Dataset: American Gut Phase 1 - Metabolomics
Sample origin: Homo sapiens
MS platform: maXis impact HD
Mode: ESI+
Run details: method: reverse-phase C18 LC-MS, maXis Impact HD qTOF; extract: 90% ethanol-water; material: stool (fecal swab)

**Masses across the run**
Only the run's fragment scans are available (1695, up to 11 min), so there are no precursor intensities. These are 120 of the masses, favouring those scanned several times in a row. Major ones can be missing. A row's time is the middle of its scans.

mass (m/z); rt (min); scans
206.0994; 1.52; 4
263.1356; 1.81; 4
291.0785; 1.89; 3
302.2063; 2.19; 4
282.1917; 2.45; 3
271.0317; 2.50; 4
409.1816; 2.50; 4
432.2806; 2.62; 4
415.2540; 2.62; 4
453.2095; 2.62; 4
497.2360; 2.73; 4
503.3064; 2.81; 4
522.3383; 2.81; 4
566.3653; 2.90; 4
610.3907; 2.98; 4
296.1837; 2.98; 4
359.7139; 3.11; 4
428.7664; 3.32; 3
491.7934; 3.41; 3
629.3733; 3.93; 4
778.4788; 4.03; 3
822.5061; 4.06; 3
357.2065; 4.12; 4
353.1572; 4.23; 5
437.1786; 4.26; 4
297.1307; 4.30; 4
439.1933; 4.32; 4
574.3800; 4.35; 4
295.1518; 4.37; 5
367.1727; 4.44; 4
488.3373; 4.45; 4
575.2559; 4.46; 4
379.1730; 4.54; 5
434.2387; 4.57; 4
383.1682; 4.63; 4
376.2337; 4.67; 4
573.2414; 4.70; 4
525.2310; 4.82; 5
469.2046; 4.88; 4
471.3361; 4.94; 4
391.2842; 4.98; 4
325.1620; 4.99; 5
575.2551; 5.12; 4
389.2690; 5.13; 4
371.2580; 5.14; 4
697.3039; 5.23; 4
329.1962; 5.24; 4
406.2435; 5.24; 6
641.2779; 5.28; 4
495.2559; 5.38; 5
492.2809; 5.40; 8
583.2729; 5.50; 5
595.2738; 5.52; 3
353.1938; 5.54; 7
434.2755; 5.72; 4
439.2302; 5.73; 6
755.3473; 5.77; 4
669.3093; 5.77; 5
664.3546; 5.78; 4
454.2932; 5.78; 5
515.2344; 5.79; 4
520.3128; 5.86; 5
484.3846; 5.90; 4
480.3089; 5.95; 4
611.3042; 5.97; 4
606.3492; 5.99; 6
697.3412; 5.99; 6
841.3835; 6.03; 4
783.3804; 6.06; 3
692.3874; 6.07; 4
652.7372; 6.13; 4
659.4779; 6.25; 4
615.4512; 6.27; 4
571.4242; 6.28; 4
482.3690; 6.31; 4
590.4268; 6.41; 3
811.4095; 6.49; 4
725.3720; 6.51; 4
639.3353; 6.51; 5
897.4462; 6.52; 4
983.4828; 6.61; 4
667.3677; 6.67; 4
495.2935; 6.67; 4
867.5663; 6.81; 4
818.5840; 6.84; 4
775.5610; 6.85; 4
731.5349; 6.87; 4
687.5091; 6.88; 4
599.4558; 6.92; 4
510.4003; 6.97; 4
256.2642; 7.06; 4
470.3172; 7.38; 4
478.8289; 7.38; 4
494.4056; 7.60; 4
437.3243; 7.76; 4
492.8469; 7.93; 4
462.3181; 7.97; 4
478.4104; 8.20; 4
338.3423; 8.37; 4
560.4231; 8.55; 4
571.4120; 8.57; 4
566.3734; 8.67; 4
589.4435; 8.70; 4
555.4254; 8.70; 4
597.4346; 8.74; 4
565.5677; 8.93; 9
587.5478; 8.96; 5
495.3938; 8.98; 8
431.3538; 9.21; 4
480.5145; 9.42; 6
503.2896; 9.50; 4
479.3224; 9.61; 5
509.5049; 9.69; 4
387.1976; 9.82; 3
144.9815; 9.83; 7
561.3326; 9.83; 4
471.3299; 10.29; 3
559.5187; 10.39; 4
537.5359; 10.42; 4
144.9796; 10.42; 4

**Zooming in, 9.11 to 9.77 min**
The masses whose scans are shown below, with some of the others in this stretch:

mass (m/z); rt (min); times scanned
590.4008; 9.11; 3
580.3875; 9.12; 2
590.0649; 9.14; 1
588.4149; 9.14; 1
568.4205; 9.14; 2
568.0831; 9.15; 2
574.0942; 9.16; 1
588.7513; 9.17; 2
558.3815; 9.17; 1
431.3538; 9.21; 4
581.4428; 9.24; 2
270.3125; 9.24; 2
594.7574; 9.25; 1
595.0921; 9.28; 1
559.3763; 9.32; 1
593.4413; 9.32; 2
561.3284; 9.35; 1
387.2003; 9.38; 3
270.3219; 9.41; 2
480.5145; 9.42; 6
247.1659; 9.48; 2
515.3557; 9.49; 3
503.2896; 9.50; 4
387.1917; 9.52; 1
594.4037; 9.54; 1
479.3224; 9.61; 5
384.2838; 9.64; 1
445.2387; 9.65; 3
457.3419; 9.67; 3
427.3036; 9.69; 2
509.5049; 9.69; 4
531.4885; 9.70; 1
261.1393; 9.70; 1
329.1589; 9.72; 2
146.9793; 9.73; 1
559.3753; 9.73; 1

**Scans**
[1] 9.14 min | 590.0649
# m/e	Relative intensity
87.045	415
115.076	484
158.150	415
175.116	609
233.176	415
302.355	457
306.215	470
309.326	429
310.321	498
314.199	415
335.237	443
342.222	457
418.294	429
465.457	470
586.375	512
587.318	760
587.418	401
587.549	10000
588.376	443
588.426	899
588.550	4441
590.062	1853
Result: Reads as inorganic or metal-containing ion. A better scan would help confirm this.

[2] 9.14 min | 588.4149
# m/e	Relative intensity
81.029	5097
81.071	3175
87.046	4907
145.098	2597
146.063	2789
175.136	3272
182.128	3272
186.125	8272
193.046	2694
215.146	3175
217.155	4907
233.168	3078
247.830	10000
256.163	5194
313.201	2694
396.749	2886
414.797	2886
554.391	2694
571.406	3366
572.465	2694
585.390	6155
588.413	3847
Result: Low-mass fragments fit 81.071 C6H9+.

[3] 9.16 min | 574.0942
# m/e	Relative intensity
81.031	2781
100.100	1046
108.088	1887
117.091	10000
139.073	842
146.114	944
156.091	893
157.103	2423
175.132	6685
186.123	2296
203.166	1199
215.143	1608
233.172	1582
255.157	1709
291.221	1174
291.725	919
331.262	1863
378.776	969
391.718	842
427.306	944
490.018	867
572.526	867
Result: Low-mass fragments fit 117.091 C6H13O2+.

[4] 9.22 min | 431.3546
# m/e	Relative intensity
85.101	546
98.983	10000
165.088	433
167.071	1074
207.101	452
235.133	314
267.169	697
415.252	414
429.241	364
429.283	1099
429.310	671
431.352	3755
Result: Ion formula probably C28H47O3+. A better scan would help confirm this. Much of the strong signal is not assigned to this ion.

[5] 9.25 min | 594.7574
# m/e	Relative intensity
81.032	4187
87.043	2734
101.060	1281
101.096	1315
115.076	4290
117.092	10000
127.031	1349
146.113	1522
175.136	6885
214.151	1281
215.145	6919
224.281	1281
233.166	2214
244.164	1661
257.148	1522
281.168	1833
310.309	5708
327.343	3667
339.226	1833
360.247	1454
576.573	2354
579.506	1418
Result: Low-mass fragments fit 117.092 C6H13O2+, 101.060 C5H9O2+.

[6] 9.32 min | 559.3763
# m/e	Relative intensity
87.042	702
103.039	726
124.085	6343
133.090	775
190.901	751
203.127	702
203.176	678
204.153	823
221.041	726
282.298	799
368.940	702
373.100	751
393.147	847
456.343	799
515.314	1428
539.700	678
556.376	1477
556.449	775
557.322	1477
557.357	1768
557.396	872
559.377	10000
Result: Ion formula probably C35H52NaO4+. Another ion of the same compound would help confirm this.

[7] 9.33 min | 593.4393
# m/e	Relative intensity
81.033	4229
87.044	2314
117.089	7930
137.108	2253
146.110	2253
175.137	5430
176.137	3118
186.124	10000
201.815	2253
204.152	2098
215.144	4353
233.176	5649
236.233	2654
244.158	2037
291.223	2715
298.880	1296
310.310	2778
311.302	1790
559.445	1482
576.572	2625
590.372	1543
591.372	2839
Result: Ion formula probably C30H61N2O9+. A better scan would help confirm this.

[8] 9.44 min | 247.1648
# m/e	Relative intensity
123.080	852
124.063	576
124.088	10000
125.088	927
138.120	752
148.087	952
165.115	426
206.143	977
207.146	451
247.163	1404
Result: Ion formula probably C12H19N6+. A better scan would help confirm this.
Assigned peaks: 247.163: C12H19N6+ (precursor) | 148.087: C8H10N3+ (loss of C4H9N3) | 124.088: C6H10N3+

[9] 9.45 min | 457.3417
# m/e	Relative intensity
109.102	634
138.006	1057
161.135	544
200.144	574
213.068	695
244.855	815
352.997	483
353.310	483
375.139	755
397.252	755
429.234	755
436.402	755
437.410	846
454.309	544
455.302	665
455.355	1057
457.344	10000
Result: Ion formula probably C28H45N2O3+. A better scan would help confirm this.

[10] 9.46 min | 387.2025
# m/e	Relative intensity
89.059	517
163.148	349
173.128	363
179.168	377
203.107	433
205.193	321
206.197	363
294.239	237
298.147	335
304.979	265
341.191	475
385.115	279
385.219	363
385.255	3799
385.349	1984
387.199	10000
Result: Low-mass fragments fit 163.148 C12H19+, 89.059 C4H9O2+.

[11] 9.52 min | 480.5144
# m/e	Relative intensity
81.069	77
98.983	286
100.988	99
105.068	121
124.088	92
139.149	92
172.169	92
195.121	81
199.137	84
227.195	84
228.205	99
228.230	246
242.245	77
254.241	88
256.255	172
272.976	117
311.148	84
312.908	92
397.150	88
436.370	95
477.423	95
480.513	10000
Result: Ion formula probably C32H66NO+. A better scan would help confirm this.

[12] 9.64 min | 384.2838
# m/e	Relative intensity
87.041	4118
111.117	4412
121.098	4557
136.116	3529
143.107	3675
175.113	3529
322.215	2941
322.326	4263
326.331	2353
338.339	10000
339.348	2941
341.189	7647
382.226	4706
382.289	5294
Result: Low-mass fragments fit 143.107 C8H15O2+, 111.117 C8H15+.

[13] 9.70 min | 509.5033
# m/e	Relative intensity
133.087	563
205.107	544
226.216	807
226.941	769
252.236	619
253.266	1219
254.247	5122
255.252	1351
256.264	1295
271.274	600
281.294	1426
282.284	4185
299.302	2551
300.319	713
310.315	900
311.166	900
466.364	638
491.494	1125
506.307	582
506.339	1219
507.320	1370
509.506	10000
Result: Ion formula probably C32H65N2O2+.

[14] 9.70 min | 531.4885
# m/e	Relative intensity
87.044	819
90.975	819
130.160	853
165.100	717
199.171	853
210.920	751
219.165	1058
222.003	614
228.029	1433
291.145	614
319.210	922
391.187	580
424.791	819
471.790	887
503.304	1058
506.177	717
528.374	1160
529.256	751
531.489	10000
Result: Ion formula probably C32H64N2NaO2+. Another ion of the same compound would help confirm this.

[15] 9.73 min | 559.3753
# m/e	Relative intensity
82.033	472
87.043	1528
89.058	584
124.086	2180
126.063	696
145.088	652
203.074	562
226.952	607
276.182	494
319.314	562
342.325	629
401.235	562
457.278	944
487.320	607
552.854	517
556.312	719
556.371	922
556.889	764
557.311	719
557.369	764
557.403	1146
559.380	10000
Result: Low-mass fragments fit 124.086 C6H10N3+, 87.043 C4H7O2+.

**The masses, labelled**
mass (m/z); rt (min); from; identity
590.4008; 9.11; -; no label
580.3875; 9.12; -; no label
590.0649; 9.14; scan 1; probably an inorganic or metal-containing ion
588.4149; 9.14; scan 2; no label
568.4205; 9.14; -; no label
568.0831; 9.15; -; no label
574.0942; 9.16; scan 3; no label
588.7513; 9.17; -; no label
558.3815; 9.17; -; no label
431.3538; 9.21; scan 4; tentatively C28H47O3+ (the spectrum may be mixed)
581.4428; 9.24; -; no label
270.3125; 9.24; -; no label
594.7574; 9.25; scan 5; no label
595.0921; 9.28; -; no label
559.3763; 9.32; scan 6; tentatively C35H52NaO4+
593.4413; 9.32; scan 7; tentatively C30H61N2O9+
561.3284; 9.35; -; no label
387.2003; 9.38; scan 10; no label
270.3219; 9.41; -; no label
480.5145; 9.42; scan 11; tentatively C32H66NO+
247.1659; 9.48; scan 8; tentatively C12H19N6+
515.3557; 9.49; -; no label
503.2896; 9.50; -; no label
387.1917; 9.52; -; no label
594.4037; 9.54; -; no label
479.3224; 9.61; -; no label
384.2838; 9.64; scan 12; no label
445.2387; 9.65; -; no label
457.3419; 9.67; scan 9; tentatively C28H45N2O3+
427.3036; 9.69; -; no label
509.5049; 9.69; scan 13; tentatively C32H65N2O2+
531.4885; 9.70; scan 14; tentatively C32H64N2NaO2+
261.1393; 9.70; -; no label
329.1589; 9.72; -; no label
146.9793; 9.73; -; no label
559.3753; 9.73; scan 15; no label